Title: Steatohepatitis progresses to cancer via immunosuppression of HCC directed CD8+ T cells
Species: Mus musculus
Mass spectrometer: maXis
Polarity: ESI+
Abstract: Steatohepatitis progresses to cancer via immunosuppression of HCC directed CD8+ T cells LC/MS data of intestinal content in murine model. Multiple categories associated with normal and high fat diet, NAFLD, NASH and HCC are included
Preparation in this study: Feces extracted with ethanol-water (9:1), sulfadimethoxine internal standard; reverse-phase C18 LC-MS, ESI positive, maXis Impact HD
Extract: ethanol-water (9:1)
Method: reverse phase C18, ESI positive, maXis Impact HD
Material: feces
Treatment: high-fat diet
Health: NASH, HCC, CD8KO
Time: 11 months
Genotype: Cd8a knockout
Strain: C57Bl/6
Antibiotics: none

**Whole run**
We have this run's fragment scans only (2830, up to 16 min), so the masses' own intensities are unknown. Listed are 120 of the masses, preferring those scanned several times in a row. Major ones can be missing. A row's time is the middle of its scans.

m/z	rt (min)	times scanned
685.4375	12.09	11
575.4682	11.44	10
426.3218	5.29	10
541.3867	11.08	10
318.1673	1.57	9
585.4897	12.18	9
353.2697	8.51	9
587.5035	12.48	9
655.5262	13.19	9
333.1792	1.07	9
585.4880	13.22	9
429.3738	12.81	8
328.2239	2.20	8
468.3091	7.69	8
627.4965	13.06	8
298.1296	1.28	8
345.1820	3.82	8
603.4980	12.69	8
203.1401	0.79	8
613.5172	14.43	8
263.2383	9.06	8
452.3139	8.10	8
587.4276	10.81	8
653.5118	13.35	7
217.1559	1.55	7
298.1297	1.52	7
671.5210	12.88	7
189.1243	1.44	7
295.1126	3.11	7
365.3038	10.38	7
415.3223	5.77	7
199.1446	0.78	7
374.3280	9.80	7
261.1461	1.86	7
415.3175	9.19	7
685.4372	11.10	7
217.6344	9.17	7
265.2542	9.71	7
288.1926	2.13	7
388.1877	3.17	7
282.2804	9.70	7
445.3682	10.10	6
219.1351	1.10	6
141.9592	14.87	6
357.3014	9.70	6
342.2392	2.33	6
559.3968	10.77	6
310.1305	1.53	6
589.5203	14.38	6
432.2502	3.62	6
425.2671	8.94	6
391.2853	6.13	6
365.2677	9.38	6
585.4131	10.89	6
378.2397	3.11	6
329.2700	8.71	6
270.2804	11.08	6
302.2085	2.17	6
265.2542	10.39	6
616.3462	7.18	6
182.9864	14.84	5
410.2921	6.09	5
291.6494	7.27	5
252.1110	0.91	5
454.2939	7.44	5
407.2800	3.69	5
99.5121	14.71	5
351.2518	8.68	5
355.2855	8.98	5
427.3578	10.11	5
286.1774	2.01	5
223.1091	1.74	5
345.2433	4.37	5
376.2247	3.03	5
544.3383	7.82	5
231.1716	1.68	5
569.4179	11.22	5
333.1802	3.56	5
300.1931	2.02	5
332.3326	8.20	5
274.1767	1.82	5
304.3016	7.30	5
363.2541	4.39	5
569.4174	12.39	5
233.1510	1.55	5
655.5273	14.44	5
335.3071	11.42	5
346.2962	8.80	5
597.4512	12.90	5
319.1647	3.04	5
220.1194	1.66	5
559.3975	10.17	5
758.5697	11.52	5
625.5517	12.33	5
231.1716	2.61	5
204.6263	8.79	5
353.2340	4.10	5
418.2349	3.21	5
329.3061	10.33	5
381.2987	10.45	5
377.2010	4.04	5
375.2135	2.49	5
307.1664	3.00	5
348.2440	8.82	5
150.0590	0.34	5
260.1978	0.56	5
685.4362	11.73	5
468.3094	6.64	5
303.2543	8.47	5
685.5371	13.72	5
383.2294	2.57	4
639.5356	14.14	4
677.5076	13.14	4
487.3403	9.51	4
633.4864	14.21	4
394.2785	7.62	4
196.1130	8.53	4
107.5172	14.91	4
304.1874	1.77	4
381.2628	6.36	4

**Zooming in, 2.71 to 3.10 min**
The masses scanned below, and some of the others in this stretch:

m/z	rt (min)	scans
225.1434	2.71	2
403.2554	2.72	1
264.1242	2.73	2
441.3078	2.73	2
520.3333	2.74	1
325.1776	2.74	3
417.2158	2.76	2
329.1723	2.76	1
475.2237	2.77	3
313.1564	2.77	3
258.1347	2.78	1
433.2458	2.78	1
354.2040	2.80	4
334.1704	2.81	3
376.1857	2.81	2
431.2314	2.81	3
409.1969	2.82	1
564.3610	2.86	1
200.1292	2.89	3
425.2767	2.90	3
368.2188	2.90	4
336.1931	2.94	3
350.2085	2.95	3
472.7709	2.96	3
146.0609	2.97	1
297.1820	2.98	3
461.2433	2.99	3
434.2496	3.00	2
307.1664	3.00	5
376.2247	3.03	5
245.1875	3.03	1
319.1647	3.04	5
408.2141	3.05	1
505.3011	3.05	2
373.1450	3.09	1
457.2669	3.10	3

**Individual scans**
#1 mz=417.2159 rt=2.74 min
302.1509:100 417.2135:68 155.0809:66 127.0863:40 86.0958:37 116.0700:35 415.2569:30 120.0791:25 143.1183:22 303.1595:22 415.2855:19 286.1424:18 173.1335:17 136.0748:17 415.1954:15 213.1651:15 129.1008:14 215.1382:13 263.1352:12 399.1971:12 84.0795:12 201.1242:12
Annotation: Ion formula probably C21H29N4O5+. A better scan would help confirm this.
Ranked candidates for C21H28N4O5 [M+H]+:
  NCC(=O)N1CCCC1C(=O)NC(Cc1ccccc1)C(=O)N1CCCC1C(=O)O (in silico) 10%
  something else 90%
Peak assignments:
  86.0958: C5H12N+
  116.0700: C5H10NO2+
  127.0863: C6H11N2O+
  136.0748: C6H8N4+•
  143.1183: C7H15N2O+
  155.0809: C7H11N2O2+
  173.1335: C13H17+
  201.1242: C9H17N2O3+
  213.1651: C16H21+
  215.1382: C10H19N2O3+
  263.1352: C9H19N4O5+
  286.1424: C12H20N3O5+
  302.1509: C16H20N3O3+
  417.2135: C21H29N4O5+ (precursor)

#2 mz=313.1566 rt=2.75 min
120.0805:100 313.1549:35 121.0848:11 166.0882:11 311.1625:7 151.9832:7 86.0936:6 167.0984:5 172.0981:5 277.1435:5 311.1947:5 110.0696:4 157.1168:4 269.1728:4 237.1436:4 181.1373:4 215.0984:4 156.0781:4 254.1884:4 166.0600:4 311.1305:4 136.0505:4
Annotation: [M+H]+ of C18H20N2O3; a weak lead is Phe-Phe, NC(Cc1ccccc1)C(=O)NC(Cc1ccccc1)C(=O)O or something close to it.
Peak assignments:
  120.0805: C8H10N+
  172.0981: C8H14NO3+
  313.1549: C18H21N2O3+ (precursor)

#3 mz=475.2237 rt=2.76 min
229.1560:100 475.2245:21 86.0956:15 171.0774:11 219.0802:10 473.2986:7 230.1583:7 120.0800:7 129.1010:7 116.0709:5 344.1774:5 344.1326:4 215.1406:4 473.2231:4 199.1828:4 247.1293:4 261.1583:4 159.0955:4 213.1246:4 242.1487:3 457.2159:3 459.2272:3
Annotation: C20H35N4O7S+; most likely C20H34N4O7S as [M+H]+. No structure assigned.
Ranked candidates for C20H34N4O7S [M+H]+:
  CCC(C)C(NC(=O)C1CCCN1C(=O)C(CCSC)NC(=O)C(N)CC(=O)O)C(=O)O (in silico) 9%
  CSCCC(NC(=O)C(N)CC(=O)O)C(=O)N1CCCC1C(=O)NC(CC(C)C)C(=O)O (in silico) 4%
  something else 87%
Peak assignments:
  86.0956: C5H12N+
  116.0709: C5H10NO2+
  120.0800: C8H10N+
  171.0774: C7H11N2O3+
  215.1406: C10H19N2O3+
  229.1560: C11H21N2O3+
  247.1293: C10H19N2O5+
  344.1326: C19H22NO3S+
  475.2245: C20H35N4O7S+ (precursor)

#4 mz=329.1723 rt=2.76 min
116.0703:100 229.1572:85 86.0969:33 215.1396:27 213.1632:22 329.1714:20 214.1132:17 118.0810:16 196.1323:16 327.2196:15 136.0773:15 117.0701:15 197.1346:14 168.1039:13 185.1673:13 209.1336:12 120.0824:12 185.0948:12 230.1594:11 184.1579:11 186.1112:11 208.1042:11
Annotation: Ion formula probably C15H25N2O6+. A better scan would help confirm this.
Peak assignments:
  86.0969: C5H12N+
  116.0703: C5H10NO2+
  117.0701: C9H9+
  136.0773: C8H10NO+
  215.1396: C10H19N2O3+
  229.1572: C11H21N2O3+
  329.1714: C15H25N2O6+ (precursor)

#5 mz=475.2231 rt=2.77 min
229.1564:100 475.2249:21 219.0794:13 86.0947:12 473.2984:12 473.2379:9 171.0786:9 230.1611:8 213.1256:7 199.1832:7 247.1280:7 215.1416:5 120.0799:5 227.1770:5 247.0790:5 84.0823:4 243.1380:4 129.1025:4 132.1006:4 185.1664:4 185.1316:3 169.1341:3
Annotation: C20H35N4O7S+; most likely C20H34N4O7S as [M+H]+. No structure assigned.
Ranked candidates for C20H34N4O7S [M+H]+:
  CCC(C)C(NC(=O)C1CCCN1C(=O)C(CCSC)NC(=O)C(N)CC(=O)O)C(=O)O (in silico) 9%
  CSCCC(NC(=O)C(N)CC(=O)O)C(=O)N1CCCC1C(=O)NC(CC(C)C)C(=O)O (in silico) 4%
  something else 87%
Peak assignments:
  84.0823: C5H10N+
  213.1256: C10H17N2O3+
  227.1770: C12H23N2O2+
  229.1564: C11H21N2O3+
  243.1380: C16H19O2+
  247.0790: C14H15O2S+
  475.2249: C20H35N4O7S+ (precursor)

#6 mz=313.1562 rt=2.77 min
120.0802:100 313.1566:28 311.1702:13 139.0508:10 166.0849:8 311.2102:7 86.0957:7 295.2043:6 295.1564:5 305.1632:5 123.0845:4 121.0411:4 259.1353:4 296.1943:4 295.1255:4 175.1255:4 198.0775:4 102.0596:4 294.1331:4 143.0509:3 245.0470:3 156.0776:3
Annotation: [M+H]+ of C18H20N2O3; a weak lead is Phe-Phe, NC(Cc1ccccc1)C(=O)NC(Cc1ccccc1)C(=O)O or something close to it.
Peak assignments:
  86.0957: C5H12N+
  120.0802: C8H10N+
  121.0411: C6H5N2O+
  139.0508: C6H7N2O2+
  259.1353: C16H19O3+ loss of C2H2N2
  313.1566: C18H21N2O3+ (precursor)

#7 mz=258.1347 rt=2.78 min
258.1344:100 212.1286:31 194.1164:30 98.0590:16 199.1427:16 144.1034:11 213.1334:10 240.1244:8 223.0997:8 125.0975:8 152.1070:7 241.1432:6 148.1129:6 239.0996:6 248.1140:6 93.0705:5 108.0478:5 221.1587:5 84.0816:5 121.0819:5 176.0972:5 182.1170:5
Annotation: Ion formula probably C12H20NO5+.

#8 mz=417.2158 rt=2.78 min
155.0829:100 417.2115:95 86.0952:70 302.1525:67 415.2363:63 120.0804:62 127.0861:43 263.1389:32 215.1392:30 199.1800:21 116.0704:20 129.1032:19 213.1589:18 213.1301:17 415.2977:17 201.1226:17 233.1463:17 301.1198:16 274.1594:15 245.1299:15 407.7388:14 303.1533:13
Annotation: C21H29N4O5+; most likely C21H28N4O5 as [M+H]+. No structure assigned. A better scan would help confirm this.
Ranked candidates for C21H28N4O5 [M+H]+:
  NCC(=O)N1CCCC1C(=O)NC(Cc1ccccc1)C(=O)N1CCCC1C(=O)O (in silico) 11%
  something else 89%
Peak assignments:
  116.0704: C5H10NO2+
  120.0804: C8H10N+
  127.0861: C6H11N2O+
  129.1032: C6H13N2O+
  155.0829: C7H11N2O2+
  199.1800: C11H23N2O+
  201.1226: C9H17N2O3+
  213.1589: C11H21N2O2+
  215.1392: C10H19N2O3+
  245.1299: C14H17N2O2+
  263.1389: C14H19N2O3+
  274.1594: C20H20N+
  301.1198: C16H17N2O4+
  417.2115: C21H29N4O5+ (precursor)

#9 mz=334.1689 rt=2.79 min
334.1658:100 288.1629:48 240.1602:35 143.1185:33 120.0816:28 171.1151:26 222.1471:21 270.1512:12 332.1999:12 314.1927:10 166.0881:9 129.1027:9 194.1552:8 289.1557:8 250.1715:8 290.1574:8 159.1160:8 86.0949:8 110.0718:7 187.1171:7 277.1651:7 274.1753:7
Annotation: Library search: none. No formula scored well. Losses from the precursor: CH2O2 to 288.1629. Small ions: 120.0816 C8H10N+. Commonly read as 120.0816 (phenylalanine immonium), though other structures fit.

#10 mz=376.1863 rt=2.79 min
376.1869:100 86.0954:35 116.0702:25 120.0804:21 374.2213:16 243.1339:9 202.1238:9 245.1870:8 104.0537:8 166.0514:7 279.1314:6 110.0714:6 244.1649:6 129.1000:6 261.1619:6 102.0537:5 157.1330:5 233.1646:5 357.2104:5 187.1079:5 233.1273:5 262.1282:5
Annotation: C19H26N3O5+; most likely C19H25N3O5 as [M+H]+. No structure assigned. A better scan would help confirm this.
Peak assignments:
  110.0714: C5H8N3+
  116.0702: C5H10NO2+
  120.0804: C8H10N+
  157.1330: C8H17N2O+
  166.0514: C8H8NO3+
  187.1079: C8H15N2O3+
  202.1238: C13H16NO+
  233.1646: C14H21N2O+
  243.1339: C11H19N2O4+
  244.1649: C11H22N3O3+
  261.1619: C15H21N2O2+
  376.1869: C19H26N3O5+ (precursor)

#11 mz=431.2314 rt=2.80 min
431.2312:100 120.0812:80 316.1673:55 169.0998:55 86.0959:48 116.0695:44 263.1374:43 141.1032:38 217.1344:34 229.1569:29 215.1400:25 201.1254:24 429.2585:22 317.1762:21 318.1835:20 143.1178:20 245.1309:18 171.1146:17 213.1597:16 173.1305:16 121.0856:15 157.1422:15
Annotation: C22H31N4O5+; most likely C22H30N4O5 as [M+H]+. No structure assigned.
Ranked candidates for C22H30N4O5 [M+H]+:
  CC(NC(=O)C1CCCN1)C(=O)NC(Cc1ccccc1)C(=O)N1CCCC1C(=O)O (in silico) 7%
  CC(N)C(=O)N1CCCC1C(=O)NC(Cc1ccccc1)C(=O)N1CCCC1C(=O)O (in silico) 4%
  something else 89%
Peak assignments:
  86.0959: C5H12N+
  120.0812: C8H10N+
  141.1032: C7H13N2O+
  143.1178: C7H15N2O+
  171.1146: C8H15N2O2+
  201.1254: C9H17N2O3+
  213.1597: C11H21N2O2+
  215.1400: C10H19N2O3+
  217.1344: C13H17N2O+
  229.1569: C11H21N2O3+
  245.1309: C14H17N2O2+
  263.1374: C9H19N4O5+
  316.1673: C17H22N3O3+
  318.1835: C17H24N3O3+
  431.2312: C22H31N4O5+ (precursor)

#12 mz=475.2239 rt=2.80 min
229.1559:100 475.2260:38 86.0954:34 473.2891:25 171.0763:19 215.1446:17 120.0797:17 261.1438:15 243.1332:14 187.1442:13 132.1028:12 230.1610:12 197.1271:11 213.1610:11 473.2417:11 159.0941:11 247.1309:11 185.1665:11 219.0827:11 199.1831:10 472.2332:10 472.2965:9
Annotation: C20H35N4O7S+; most likely C20H34N4O7S as [M+H]+. No structure assigned. A better scan would help confirm this.
Ranked candidates for C20H34N4O7S [M+H]+:
  CCC(C)C(NC(=O)C1CCCN1C(=O)C(CCSC)NC(=O)C(N)CC(=O)O)C(=O)O (in silico) 8%
  CSCCC(NC(=O)C(N)CC(=O)O)C(=O)N1CCCC1C(=O)NC(CC(C)C)C(=O)O (in silico) 3%
  something else 89%
Peak assignments:
  132.1028: C6H14NO2+
  171.0763: C7H11N2O3+
  185.1665: C10H21N2O+
  187.1442: C9H19N2O2+
  213.1610: C11H21N2O2+
  215.1446: C15H19O+
  229.1559: C11H21N2O3+
  243.1332: C11H19N2O4+
  247.1309: C10H19N2O5+
  475.2260: C20H35N4O7S+ (precursor)

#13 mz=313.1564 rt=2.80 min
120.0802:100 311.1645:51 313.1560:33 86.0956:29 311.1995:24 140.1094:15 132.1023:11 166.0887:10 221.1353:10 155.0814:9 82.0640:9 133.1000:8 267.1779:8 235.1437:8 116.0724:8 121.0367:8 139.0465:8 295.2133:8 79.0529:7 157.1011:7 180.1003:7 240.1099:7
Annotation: C18H21N2O3+; most likely C18H20N2O3 as [M+H]+. No structure assigned.
Ranked candidates for C18H20N2O3 [M+H]+:
  Phe-Phe, NC(Cc1ccccc1)C(=O)NC(Cc1ccccc1)C(=O)O 35%
  Cc1ccc(NC(=O)NC(Cc2ccccc2)C(=O)O)cc1C 3%
  something else 62%
Peak assignments:
  86.0956: C5H12N+
  120.0802: C8H10N+
  132.1023: C6H14NO2+
  155.0814: C7H11N2O2+
  157.1011: C12H13+
  313.1560: C18H21N2O3+ (precursor)

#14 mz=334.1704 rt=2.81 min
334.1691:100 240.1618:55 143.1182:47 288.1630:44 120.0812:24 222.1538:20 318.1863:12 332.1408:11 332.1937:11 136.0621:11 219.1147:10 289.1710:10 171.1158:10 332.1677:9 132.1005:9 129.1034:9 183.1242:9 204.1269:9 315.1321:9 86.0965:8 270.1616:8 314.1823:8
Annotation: Ion formula probably C15H28NO5S+. A better scan would help confirm this.

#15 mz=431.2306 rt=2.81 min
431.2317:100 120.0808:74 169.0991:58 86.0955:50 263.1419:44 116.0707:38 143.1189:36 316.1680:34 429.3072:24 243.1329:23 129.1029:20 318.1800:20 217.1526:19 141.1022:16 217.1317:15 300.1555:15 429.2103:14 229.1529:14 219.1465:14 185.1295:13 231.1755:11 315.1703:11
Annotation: Ion formula probably C22H31N4O5+. A better scan would help confirm this.
Peak assignments:
  86.0955: C5H12N+
  116.0707: C5H10NO2+
  120.0808: C8H10N+
  129.1029: C6H13N2O+
  141.1022: C7H13N2O+
  143.1189: C7H15N2O+
  185.1295: C9H17N2O2+
  219.1465: C8H19N4O3+
  231.1755: C16H23O+
  243.1329: C11H19N2O4+
  300.1555: C13H22N3O5+
  315.1703: C18H23N2O3+
  318.1800: C17H24N3O3+
  431.2317: C22H31N4O5+ (precursor)

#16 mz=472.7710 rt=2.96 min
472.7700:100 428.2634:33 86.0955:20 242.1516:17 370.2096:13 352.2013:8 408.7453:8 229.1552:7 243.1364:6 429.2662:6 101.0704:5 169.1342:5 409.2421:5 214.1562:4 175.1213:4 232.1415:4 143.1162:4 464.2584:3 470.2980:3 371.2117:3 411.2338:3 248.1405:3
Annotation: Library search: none. No formula scored well. Small ions: 101.0704 C4H9N2O+, 86.0955 C5H12N+. Commonly read as 86.0955 (leucine or isoleucine immonium), though other structures fit.

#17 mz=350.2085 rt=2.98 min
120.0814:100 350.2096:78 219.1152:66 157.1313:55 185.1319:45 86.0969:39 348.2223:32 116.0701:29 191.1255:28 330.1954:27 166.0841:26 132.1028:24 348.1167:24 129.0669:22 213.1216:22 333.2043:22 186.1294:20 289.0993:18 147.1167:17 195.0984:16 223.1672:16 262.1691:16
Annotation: C18H28N3O4+; most likely C18H27N3O4 as [M+H]+. No structure assigned.
Ranked candidates for C18H27N3O4 [M+H]+:
  Ala-Leu-Phe, CC(C)CC(NC(=O)C(C)N)C(=O)NC(Cc1ccccc1)C(=O)O 7%
  Leu-Ala-Phe, CC(C)CC(N)C(=O)NC(C)C(=O)NC(Cc1ccccc1)C(=O)O 7%
  Ala-Ile-Phe, CCC(C)C(NC(=O)C(C)N)C(=O)NC(Cc1ccccc1)C(=O)O 5%
  Ile-Ala-Phe, CCC(C)C(N)C(=O)NC(C)C(=O)NC(Cc1ccccc1)C(=O)O 4%
  something else 77%
Peak assignments:
  86.0969: C5H12N+
  116.0701: C5H10NO2+
  120.0814: C8H10N+
  129.0669: C5H9N2O2+
  132.1028: C6H14NO2+
  147.1167: C11H15+
  185.1319: C14H17+
  186.1294: C13H16N+
  219.1152: C12H15N2O2+
  223.1672: C9H23N2O4+
  262.1691: C15H22N2O2+•
  333.2043: C18H27N3O3+•
  350.2096: C18H28N3O4+ (precursor)

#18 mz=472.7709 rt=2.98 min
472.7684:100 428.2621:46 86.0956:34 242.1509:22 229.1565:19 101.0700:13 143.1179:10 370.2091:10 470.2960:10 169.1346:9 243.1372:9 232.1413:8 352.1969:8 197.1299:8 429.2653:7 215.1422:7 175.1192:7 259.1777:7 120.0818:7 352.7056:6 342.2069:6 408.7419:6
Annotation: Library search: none. No formula scored well. Small ions: 120.0818 C8H10N+, 86.0956 C5H12N+. Commonly read as 86.0956 (leucine or isoleucine immonium), though other structures fit.

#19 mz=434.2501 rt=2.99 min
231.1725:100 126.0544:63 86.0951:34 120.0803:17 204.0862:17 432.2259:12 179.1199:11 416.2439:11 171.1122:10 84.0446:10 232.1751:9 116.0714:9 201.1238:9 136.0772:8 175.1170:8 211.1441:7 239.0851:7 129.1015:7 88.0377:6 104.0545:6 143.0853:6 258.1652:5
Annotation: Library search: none. No formula scored well. Losses from the precursor: C8H13NO5 to 231.1725. Small ions: 136.0772 C8H10NO+, 116.0714 C5H10NO2+, 84.0446 C4H6NO+.

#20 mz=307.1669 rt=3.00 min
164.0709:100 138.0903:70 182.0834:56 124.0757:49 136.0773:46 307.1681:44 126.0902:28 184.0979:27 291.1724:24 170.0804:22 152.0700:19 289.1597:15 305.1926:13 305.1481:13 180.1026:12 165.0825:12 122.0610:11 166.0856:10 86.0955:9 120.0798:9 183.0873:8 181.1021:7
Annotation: Ion formula probably C16H23N2O4+.
Peak assignments:
  86.0955: C5H12N+
  122.0610: C7H8NO+
  124.0757: C7H10NO+
  136.0773: C8H10NO+
  152.0700: C8H10NO2+
  164.0709: C9H10NO2+
  166.0856: C9H12NO2+
  170.0804: C8H12NO3+
  180.1026: C10H14NO2+
  181.1021: C14H13+
  184.0979: C9H14NO3+
  307.1681: C16H23N2O4+ (precursor)

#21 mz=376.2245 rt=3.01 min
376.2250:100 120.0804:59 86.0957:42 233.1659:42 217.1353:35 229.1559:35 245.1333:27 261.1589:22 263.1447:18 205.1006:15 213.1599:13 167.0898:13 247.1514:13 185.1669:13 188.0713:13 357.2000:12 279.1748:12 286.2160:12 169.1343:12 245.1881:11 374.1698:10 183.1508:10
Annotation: C20H30N3O4+; most likely C20H29N3O4 as [M+H]+. No structure assigned. A better scan would help confirm this.
Ranked candidates for C20H29N3O4 [M+H]+:
  Ile-Phe-Pro, CCC(C)C(N)C(=O)NC(Cc1ccccc1)C(=O)N1CCCC1C(=O)O 19%
  Phe-Pro-Ile, CCC(C)C(NC(=O)C1CCCN1C(=O)C(N)Cc1ccccc1)C(=O)O 7%
  Leu-Phe-Pro, CC(C)CC(N)C(=O)NC(Cc1ccccc1)C(=O)N1CCCC1C(=O)O 5%
  Leu-Pro-Phe, CC(C)CC(N)C(=O)N1CCCC1C(=O)NC(Cc1ccccc1)C(=O)O 4%
  Ile-Pro-Phe, CCC(C)C(N)C(=O)N1CCCC1C(=O)NC(Cc1ccccc1)C(=O)O 3%
  something else 62%
Peak assignments:
  86.0957: C5H12N+
  120.0804: C8H10N+
  169.1343: C9H17N2O+
  183.1508: C10H19N2O+
  185.1669: C10H21N2O+
  188.0713: C11H10NO2+
  205.1006: C16H13+
  213.1599: C11H21N2O2+
  217.1353: C13H17N2O+
  229.1559: C11H21N2O3+
  233.1659: C14H21N2O+
  245.1333: C19H17+
  245.1881: C12H25N2O3+
  261.1589: C15H21N2O2+
  263.1447: C19H19O+
  279.1748: C18H21N3+•
  286.2160: C19H28NO+ loss of CH2N2O3
  376.2250: C20H30N3O4+ (precursor)

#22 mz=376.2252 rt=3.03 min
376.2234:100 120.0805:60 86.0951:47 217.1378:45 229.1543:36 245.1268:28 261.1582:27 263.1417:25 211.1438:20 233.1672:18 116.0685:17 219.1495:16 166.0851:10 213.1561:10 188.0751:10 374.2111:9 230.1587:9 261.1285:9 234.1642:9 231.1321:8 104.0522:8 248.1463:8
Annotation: Ion formula probably C20H30N3O4+. A better scan would help confirm this.

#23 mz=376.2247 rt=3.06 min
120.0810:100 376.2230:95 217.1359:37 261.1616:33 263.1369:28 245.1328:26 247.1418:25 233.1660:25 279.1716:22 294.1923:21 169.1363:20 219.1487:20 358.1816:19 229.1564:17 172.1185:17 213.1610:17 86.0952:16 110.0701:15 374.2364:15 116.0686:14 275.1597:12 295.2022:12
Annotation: Ion formula probably C20H30N3O4+.
Ranked candidates for C20H29N3O4 [M+H]+:
  Phe-Pro-Ile, CCC(C)C(NC(=O)C1CCCN1C(=O)C(N)Cc1ccccc1)C(=O)O 15%
  Leu-Phe-Pro, CC(C)CC(N)C(=O)NC(Cc1ccccc1)C(=O)N1CCCC1C(=O)O 11%
  Ile-Phe-Pro, CCC(C)C(N)C(=O)NC(Cc1ccccc1)C(=O)N1CCCC1C(=O)O 5%
  something else 69%
Peak assignments:
  120.0810: C8H10N+
  213.1610: C11H21N2O2+
  217.1359: C13H17N2O+
  219.1487: C13H19N2O+
  229.1564: C11H21N2O3+
  233.1660: C14H21N2O+
  245.1328: C19H17+
  261.1616: C15H21N2O2+
  279.1716: C15H23N2O3+ loss of C5H7NO
  295.2022: C16H27N2O3+ loss of C4H3NO
  376.2230: C20H30N3O4+ (precursor)

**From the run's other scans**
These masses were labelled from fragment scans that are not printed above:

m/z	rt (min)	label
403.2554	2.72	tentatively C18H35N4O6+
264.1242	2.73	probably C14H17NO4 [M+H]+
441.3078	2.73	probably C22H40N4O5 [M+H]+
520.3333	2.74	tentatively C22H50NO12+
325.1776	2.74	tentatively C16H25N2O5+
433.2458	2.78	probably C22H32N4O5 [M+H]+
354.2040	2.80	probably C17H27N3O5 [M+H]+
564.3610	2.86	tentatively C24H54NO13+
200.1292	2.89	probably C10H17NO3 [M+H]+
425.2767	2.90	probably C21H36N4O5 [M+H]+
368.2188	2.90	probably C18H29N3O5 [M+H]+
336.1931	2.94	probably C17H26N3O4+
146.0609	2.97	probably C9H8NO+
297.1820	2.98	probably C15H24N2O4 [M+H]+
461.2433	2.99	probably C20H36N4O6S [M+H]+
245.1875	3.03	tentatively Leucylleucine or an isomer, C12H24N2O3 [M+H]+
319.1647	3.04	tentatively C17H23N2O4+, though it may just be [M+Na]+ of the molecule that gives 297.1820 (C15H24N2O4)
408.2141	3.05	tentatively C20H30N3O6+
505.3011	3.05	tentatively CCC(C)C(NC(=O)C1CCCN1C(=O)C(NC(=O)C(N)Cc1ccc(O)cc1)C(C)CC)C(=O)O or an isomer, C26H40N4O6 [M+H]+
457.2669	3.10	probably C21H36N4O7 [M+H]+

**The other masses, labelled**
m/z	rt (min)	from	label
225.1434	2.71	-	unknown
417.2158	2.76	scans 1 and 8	probably C21H28N4O5 [M+H]+
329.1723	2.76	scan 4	tentatively C15H25N2O6+
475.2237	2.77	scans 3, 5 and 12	probably C20H34N4O7S [M+H]+
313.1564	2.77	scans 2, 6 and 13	tentatively Phe-Phe or an isomer, C18H20N2O3 [M+H]+
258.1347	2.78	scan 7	tentatively C12H20NO5+
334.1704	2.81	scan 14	tentatively C15H28NO5S+
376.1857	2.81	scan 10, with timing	probably C19H25N3O5 [M+H]+, though it may just be [M+Na]+ of the molecule that gives 354.2040 (C17H27N3O5)
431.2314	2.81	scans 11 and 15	probably C22H30N4O5 [M+H]+
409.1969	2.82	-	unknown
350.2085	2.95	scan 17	probably C18H27N3O4 [M+H]+
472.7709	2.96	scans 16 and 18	unknown
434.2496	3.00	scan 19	unknown
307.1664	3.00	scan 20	tentatively C16H23N2O4+
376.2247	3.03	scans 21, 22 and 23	probably C20H29N3O4 [M+H]+
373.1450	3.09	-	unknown